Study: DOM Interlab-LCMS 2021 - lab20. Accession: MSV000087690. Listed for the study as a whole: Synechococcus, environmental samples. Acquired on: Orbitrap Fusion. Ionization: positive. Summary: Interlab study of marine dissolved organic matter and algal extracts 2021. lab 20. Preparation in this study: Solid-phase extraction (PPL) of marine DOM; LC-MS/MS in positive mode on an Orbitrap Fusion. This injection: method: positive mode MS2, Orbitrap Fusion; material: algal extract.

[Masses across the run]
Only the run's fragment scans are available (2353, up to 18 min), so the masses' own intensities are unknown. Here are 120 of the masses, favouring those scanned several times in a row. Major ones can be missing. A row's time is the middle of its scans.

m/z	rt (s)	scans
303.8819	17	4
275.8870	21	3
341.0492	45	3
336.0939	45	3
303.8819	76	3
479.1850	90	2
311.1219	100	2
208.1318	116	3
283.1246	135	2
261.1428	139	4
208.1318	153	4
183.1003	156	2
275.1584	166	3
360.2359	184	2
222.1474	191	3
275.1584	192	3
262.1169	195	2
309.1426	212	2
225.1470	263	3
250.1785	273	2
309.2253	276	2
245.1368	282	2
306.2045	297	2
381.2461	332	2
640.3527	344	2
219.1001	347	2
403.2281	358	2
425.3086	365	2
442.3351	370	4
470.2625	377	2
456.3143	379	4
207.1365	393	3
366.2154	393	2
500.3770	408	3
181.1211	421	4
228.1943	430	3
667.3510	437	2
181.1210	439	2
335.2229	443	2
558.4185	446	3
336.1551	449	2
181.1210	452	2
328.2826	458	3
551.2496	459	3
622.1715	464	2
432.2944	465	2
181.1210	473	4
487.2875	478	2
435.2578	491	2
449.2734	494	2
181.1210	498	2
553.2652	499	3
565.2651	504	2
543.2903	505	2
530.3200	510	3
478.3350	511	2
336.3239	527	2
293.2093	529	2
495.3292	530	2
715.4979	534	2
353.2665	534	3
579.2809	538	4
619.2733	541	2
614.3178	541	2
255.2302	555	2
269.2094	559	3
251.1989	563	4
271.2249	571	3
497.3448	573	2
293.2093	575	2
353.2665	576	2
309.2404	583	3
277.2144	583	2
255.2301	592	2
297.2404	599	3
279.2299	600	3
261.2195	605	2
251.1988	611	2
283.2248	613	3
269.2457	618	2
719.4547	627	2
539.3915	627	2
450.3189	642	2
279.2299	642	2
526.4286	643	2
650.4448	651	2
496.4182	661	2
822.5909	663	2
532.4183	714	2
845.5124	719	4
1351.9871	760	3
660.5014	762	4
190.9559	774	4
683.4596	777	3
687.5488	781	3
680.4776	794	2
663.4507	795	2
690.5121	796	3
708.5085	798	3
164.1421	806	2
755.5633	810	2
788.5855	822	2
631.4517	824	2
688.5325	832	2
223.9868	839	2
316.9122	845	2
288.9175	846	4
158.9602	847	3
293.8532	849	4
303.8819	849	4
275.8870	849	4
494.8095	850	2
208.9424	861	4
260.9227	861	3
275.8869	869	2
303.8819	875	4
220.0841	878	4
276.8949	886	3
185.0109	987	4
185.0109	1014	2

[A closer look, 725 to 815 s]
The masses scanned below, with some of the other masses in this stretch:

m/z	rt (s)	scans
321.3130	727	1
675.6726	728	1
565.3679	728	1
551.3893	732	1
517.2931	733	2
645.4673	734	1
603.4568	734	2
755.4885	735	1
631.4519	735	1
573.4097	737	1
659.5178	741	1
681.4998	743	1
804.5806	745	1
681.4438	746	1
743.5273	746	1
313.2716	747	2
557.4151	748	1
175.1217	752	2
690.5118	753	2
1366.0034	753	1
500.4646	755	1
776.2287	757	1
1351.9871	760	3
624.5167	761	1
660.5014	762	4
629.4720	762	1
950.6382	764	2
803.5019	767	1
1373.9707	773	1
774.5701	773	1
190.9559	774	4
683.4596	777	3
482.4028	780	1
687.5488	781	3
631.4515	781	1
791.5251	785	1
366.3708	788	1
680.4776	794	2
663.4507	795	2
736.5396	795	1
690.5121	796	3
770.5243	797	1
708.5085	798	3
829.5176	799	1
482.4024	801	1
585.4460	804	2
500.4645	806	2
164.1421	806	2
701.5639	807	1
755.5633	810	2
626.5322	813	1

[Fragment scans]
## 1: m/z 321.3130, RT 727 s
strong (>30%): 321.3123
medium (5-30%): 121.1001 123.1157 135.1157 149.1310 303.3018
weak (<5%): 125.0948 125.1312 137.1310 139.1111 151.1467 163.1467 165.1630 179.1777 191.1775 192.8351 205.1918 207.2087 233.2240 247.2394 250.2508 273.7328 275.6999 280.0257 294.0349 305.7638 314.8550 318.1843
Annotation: Ion formula C22H41O+; adduct and structure open. (p = 1.00).
Peaks:
121.1001 = C9H13+
123.1157 = C9H15+ loss of C13H26O
125.0948 = C8H13O+ loss of C14H28
125.1312 = C9H17+ loss of C13H24O
135.1157 = C10H15+ loss of C12H26O
137.1310 = C10H17+ loss of C12H24O
149.1310 = C11H17+ loss of C11H24O
151.1467 = C11H19+ loss of C11H22O
163.1467 = C12H19+ loss of C10H22O
179.1777 = C13H23+ loss of C9H18O
191.1775 = C14H23+ loss of C8H18O
207.2087 = C15H27+ loss of C7H14O
233.2240 = C17H29+ loss of C5H12O
247.2394 = C18H31+ loss of C4H10O
303.3018 = C22H39+ loss of H2O
321.3123 = C22H41O+ precursor

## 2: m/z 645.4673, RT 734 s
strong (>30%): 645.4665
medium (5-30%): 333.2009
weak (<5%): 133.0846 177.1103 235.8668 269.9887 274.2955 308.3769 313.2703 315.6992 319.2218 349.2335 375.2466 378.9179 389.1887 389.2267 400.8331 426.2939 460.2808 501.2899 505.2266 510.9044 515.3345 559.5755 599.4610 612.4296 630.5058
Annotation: Precursor loses CH2O2 to 599.4610. Fragments with one fitting formula: 133.0846 C6H13O3+.

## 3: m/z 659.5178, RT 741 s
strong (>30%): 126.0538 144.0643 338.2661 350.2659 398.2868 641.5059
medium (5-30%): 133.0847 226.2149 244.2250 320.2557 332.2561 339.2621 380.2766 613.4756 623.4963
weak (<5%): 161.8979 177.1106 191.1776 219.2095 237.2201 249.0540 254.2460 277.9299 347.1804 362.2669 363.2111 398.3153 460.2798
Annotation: C36H71N2O8+; most likely C36H70N2O8 as [M+H]+. No structure assigned. (p = 0.81).
Peaks:
126.0538 = C6H8NO2+
144.0643 = C6H10NO3+
226.2149 = C14H28NO+
244.2250 = C14H30NO2+
254.2460 = C16H32NO+
320.2557 = C20H34NO2+
332.2561 = C21H34NO2+
338.2661 = C20H36NO3+
339.2621 = C19H35N2O3+
350.2659 = C21H36NO3+
398.2868 = C22H40NO5+
641.5059 = C36H69N2O7+ loss of H2O

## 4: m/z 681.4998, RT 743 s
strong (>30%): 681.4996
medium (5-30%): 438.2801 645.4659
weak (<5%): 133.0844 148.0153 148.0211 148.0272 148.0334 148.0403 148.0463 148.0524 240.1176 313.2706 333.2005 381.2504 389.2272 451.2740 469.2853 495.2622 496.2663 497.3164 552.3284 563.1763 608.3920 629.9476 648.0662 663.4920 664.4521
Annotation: Comes out with scan 3, and the two masses fit one molecule, C36H70N2O8, as [M+H]+ there and [M+Na]+ here. So this ion is probably C36H70N2NaO8+.

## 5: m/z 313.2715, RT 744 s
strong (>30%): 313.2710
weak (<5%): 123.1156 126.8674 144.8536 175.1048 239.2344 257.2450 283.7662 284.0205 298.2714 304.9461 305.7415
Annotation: Ion formula probably C19H37O3+.

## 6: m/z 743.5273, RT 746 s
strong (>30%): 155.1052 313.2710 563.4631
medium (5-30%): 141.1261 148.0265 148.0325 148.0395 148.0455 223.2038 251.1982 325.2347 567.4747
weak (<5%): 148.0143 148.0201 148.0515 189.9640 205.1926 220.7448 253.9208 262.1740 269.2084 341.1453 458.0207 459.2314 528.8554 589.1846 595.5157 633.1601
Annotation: Precursor loses C6H12O6 to 563.4631. Fragments with one fitting formula: 155.1052 C9H15O2+, 141.1261 C9H17O+.

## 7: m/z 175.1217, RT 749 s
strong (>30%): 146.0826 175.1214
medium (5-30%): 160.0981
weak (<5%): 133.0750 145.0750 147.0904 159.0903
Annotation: C11H15N2+; most likely C11H14N2 as [M+H]+. No structure assigned. (p = 0.91).
Possible structures (probability):
6-methyl-2-propyl-1H-benzimidazole, CCCc1nc2ccc(C)cc2[nH]1 as [M+H]+ 0.19
1-ethyl-2,3-dimethylbenzimidazol-3-ium, CCn1c(C)[n+](C)c2ccccc21 as [M]+ 0.03
none of these 0.78
Peaks:
146.0826 = C9H10N2+•
147.0904 = C9H11N2+ loss of C2H4
159.0903 = C10H11N2+ loss of CH4
160.0981 = C10H12N2+•
175.1214 = C11H15N2+ precursor

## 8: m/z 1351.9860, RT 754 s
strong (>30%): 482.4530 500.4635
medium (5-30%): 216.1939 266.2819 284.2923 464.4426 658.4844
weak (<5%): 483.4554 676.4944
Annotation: Ion formula probably C72H139N2O20+. This ion alone may not settle the call. (p = 0.54).
Peaks:
216.1939 = C12H26NO2+
266.2819 = C18H36N+
284.2923 = C18H38NO+
464.4426 = C30H58NO2+
482.4530 = C30H60NO3+
500.4635 = C30H62NO4+

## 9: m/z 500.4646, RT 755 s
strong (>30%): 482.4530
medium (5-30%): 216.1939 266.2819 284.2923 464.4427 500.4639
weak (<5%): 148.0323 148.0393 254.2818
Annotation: Ion formula C30H62NO4+; adduct and structure open. (p = 1.00). Likely class: Sphingolipids.
Peaks:
216.1939 = C12H26NO2+
266.2819 = C18H36N+
284.2923 = C18H38NO+
464.4427 = C30H58NO2+ loss of 2 H2O
482.4530 = C30H60NO3+ loss of H2O
500.4639 = C30H62NO4+ precursor

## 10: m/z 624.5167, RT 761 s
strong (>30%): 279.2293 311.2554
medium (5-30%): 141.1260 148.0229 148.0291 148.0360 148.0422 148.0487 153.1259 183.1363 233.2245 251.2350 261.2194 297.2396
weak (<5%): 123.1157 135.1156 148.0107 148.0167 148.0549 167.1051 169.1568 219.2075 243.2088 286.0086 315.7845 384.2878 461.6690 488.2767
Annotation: Fragments with one fitting formula: 153.1259 C10H17O+, 141.1260 C9H17O+. Tentative formulas, best first: C37H70NO6+, score 0.45.

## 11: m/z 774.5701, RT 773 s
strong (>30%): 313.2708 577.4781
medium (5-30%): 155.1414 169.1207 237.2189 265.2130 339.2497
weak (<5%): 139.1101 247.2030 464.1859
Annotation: Fragments with one fitting formula: 169.1207 C10H17O2+, 155.1414 C10H19O+.

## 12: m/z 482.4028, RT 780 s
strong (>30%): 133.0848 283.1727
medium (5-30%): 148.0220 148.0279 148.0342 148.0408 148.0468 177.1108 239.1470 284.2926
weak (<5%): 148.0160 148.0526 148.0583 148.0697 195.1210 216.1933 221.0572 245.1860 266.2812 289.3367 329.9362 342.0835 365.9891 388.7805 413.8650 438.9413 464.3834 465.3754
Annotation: C25H56NO7+; most likely C25H52O7 as [M+NH4]+. No structure assigned. (p = 0.87). Likely class: Organooxygen compounds. This scan alone may not settle the call.
Possible structures for C25H52O7 [M+NH4]+ (probability):
CCCCCCCCCCCCCOCCOCCOCCOCCOCCOCCO 0.18
CCCCCCCCCCCC(C)OCCOCCOCCOCCOCCOCCO (in silico) 0.08
none of these 0.74
Peaks:
195.1210 = C8H19O5+
239.1470 = C10H23O6+
283.1727 = C12H27O7+ loss of C13H29N
465.3754 = C25H53O7+ loss of NH3

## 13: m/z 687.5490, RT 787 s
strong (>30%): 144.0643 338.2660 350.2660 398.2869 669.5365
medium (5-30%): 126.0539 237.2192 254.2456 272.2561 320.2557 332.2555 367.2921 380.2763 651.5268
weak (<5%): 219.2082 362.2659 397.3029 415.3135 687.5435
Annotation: Precursor loses H2O to 669.5365. Tentative formulas, best first: C38H75N2O8+, score 0.57. Top candidate: [M+H]+ of C38H74N2O8. If C38H75N2O8+: fragments: 669.5365 C38H73N2O7+, 651.5268 C38H71N2O6+, 398.2869 C22H40NO5+, 397.3029 C22H41N2O4+, 367.2921 C21H39N2O3+, 350.2660 C21H36NO3+, 338.2660 C20H36NO3+, 332.2555 C21H34NO2+, 320.2557 C20H34NO2+, 272.2561 C16H34NO2+, 254.2456 C16H32NO+, 237.2192 C16H29O+, 144.0643 C6H10NO3+, 126.0539 C6H8NO2+.

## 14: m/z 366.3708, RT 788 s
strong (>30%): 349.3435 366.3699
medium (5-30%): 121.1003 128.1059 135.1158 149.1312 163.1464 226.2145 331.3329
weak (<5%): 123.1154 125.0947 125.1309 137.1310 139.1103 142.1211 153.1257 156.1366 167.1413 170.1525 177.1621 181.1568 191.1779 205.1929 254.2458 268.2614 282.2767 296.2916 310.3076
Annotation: Tentatively the lipid FA 24:1 amide (C24H47NO, [M+H]+). (p = 0.69).
Peaks:
121.1003 = C9H13+
123.1154 = C9H15+
125.0947 = C8H13O+
125.1309 = C9H17+
128.1059 = C7H14NO+
135.1158 = C10H15+
137.1310 = C10H17+
139.1103 = C9H15O+
142.1211 = C8H16NO+
149.1312 = C11H17+
153.1257 = C10H17O+
156.1366 = C9H18NO+
163.1464 = C12H19+
167.1413 = C11H19O+ loss of C13H29N
170.1525 = C10H20NO+ loss of C14H28
177.1621 = C13H21+
181.1568 = C12H21O+ loss of C12H27N
191.1779 = C14H23+
226.2145 = C14H28NO+ loss of C10H20
254.2458 = C16H32NO+ loss of C8H16
268.2614 = C17H34NO+ loss of C7H14
282.2767 = C18H36NO+ loss of C6H12
296.2916 = C19H38NO+ loss of C5H10
310.3076 = C20H40NO+ loss of C4H8
331.3329 = C24H43+ loss of H2O + NH3
349.3435 = C24H45O+ loss of NH3
366.3699 = C24H48NO+ precursor

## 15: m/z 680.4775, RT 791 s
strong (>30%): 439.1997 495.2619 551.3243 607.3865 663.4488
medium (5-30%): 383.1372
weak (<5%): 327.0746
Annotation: Likely Tris(2,4-di-tert-butylphenyl)phosphate, CC(C)(C)c1ccc(OP(=O)(Oc2ccc(C(C)(C)C)cc2C(C)(C)C)Oc2ccc(C(C)(C)C)cc2C(C)(C)C)c(C(C)(C)C)c1 (C42H63O4P, [M+NH4]+). (p = 0.72). Likely class: Organic phosphoric acids and derivatives.
Possible structures for C42H63O4P [M+NH4]+ (probability):
Tris(2,4-di-tert-butylphenyl)phosphate, CC(C)(C)c1ccc(OP(=O)(Oc2ccc(C(C)(C)C)cc2C(C)(C)C)Oc2ccc(C(C)(C)C)cc2C(C)(C)C)c(C(C)(C)C)c1 0.72
tris(3,5-ditert-butylphenyl) phosphate, CC(C)(C)c1cc(OP(=O)(Oc2cc(C(C)(C)C)cc(C(C)(C)C)c2)Oc2cc(C(C)(C)C)cc(C(C)(C)C)c2)cc(C(C)(C)C)c1 0.04
none of these 0.24
Peaks:
383.1372 = C22H24O4P+
439.1997 = C26H32O4P+
495.2619 = C30H40O4P+ loss of C12H27N
551.3243 = C34H48O4P+ loss of C8H19N
607.3865 = C38H56O4P+ loss of C4H11N
663.4488 = C42H64O4P+ loss of NH3

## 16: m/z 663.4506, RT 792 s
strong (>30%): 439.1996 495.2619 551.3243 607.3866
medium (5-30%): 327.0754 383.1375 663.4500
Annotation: Appears at about the same time as scan 15, and the two masses fit one molecule, C42H63O4P, as [M+NH4]+ there and [M+H]+ here. Putatively Tris(2,4-di-tert-butylphenyl)phosphate (C42H63O4P, [M+H]+): CC(C)(C)c1ccc(OP(=O)(Oc2ccc(C(C)(C)C)cc2C(C)(C)C)Oc2ccc(C(C)(C)C)cc2C(C)(C)C)c(C(C)(C)C)c1. Class: Organic acids and derivatives / Organic phosphoric acids and derivatives.
Peaks:
383.1375 = C22H24O4P+
439.1996 = C26H32O4P+
495.2619 = C30H40O4P+ loss of C12H24
551.3243 = C34H48O4P+ loss of C8H16
607.3866 = C38H56O4P+ loss of C4H8
663.4500 = C42H64O4P+ precursor

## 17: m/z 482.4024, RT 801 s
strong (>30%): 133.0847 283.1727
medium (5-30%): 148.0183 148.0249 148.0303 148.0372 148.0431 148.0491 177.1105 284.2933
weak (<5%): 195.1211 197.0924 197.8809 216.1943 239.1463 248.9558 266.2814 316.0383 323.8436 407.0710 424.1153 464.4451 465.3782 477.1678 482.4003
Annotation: C25H56NO7+; most likely C25H52O7 as [M+NH4]+. No structure assigned. (p = 0.88). Likely class: Organooxygen compounds. This scan alone may not settle the call.
Possible structures for C25H52O7 [M+NH4]+ (probability):
CCCCCCCCCCCCCOCCOCCOCCOCCOCCOCCO 0.20
CCCCCCCCCCCC(C)OCCOCCOCCOCCOCCOCCO (in silico) 0.09
none of these 0.71
Peaks:
195.1211 = C8H19O5+
283.1727 = C12H27O7+ loss of C13H29N
482.4003 = C25H56NO7+ precursor

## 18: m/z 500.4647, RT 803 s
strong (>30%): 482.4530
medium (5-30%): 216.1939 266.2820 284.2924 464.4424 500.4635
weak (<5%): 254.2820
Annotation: Ion formula C30H62NO4+; adduct and structure open. (p = 1.00). Likely class: Sphingolipids.
Peaks:
216.1939 = C12H26NO2+
266.2820 = C18H36N+
284.2924 = C18H38NO+
464.4424 = C30H58NO2+ loss of 2 H2O
482.4530 = C30H60NO3+ loss of H2O
500.4635 = C30H62NO4+ precursor

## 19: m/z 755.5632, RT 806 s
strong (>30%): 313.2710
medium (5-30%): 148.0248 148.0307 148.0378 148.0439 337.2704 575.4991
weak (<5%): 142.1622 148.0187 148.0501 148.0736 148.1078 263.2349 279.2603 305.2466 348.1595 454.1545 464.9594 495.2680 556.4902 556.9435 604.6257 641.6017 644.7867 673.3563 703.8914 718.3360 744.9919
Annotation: Precursor loses C6H12O6 to 575.4991.

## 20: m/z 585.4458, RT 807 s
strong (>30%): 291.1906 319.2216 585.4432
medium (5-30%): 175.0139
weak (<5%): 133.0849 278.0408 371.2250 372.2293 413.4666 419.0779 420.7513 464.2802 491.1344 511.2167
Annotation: Ion formula probably C35H62NaO5+. This ion alone may not settle the call. (p = 0.53).
Peaks:
291.1906 = C16H28NaO3+
319.2216 = C18H32NaO3+
585.4432 = C35H62NaO5+ precursor

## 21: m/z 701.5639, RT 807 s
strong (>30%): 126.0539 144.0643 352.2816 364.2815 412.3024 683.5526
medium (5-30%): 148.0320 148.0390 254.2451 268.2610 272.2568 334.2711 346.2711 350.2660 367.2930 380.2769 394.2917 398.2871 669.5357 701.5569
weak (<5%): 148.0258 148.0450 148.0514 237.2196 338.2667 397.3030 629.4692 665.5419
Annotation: Precursor loses H2O to 683.5526, CH4O to 669.5357. Tentative formulas, best first: C39H77N2O8+, score 0.81. Top candidate: [M+H]+ of C39H76N2O8. If C39H77N2O8+: fragments: 683.5526 C39H75N2O7+, 669.5357 C38H73N2O7+, 629.4692 C34H65N2O8+, 412.3024 C23H42NO5+, 398.2871 C22H40NO5+, 380.2769 C22H38NO4+, 367.2930 C21H39N2O3+, 364.2815 C22H38NO3+, 352.2816 C21H38NO3+, 350.2660 C21H36NO3+, 346.2711 C22H36NO2+, 334.2711 C21H36NO2+, 272.2568 C16H34NO2+, 268.2610 C17H34NO+, 254.2451 C16H32NO+, 144.0643 C6H10NO3+, 126.0539 C6H8NO2+.

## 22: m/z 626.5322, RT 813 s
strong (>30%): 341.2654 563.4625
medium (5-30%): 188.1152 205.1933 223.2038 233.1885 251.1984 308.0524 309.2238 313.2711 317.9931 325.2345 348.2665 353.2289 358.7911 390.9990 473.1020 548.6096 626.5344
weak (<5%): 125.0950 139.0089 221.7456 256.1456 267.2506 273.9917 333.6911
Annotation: Tentative formulas, best first: C37H72NO6+, score 0.55. Top candidate: [M+NH4]+ of C37H68O6. If C37H72NO6+: assigned product ions: 563.4625 C35H63O5+, 341.2654 C20H37O4+, 325.2345 C19H33O4+, 313.2711 C19H37O3+, 309.2238 C15H33O6+, 251.1984 C16H27O2+, 233.1885 C16H25O+, 223.2038 C15H27O+, 205.1933 C15H25+, 125.0950 C8H13O+.

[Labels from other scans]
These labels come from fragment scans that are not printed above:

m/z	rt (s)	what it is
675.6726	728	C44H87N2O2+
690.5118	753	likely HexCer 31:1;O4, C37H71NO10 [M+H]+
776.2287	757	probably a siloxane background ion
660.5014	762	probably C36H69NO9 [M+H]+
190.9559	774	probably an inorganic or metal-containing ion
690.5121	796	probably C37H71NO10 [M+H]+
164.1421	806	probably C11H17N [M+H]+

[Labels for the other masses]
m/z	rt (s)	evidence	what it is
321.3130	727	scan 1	C22H41O+
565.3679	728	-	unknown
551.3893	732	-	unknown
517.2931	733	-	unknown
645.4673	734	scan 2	unknown
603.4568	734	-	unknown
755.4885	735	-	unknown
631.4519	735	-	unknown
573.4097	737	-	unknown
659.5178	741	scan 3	probably C36H70N2O8 [M+H]+
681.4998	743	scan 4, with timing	probably [M+Na]+ of the molecule that gives 659.5178 (C36H70N2O8)
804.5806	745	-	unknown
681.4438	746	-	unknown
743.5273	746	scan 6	unknown
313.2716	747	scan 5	tentatively C19H37O3+
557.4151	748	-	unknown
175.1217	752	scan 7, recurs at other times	probably C11H14N2 [M+H]+ (perhaps background, or a peak's tail)
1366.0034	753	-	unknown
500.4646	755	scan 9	C30H62NO4+
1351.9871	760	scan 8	tentatively C72H139N2O20+
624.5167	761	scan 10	unknown
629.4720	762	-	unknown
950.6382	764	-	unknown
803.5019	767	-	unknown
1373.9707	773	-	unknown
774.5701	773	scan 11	unknown
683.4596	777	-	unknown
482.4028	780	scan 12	probably C25H52O7 [M+NH4]+
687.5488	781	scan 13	unknown
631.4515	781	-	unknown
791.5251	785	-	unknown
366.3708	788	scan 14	tentatively FA 24:1 amide, C24H47NO [M+H]+, usually a lab contaminant
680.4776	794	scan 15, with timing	probably [M+NH4]+ of the molecule that gives 663.4507 (putatively Tris(2,4-di-tert-butylphenyl)phosphate), usually a lab contaminant
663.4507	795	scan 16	putatively Tris(2,4-di-tert-butylphenyl)phosphate, C42H63O4P [M+H]+, usually a lab contaminant
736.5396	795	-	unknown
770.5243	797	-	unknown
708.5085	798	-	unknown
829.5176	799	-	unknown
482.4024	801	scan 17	probably C25H52O7 [M+NH4]+
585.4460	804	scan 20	tentatively C35H62NaO5+
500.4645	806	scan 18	C30H62NO4+
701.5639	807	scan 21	unknown
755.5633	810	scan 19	unknown
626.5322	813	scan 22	unknown

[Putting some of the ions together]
- At 741 s, 2 masses probably come from one molecule, C36H70N2O8: 659.5178 [M+H]+ and 681.4998 [M+Na]+.
- At 795 s, 2 masses probably come from one molecule, putatively Tris(2,4-di-tert-butylphenyl)phosphate (C42H63O4P), usually a lab contaminant: 663.4507 [M+H]+ and 680.4776 [M+NH4]+.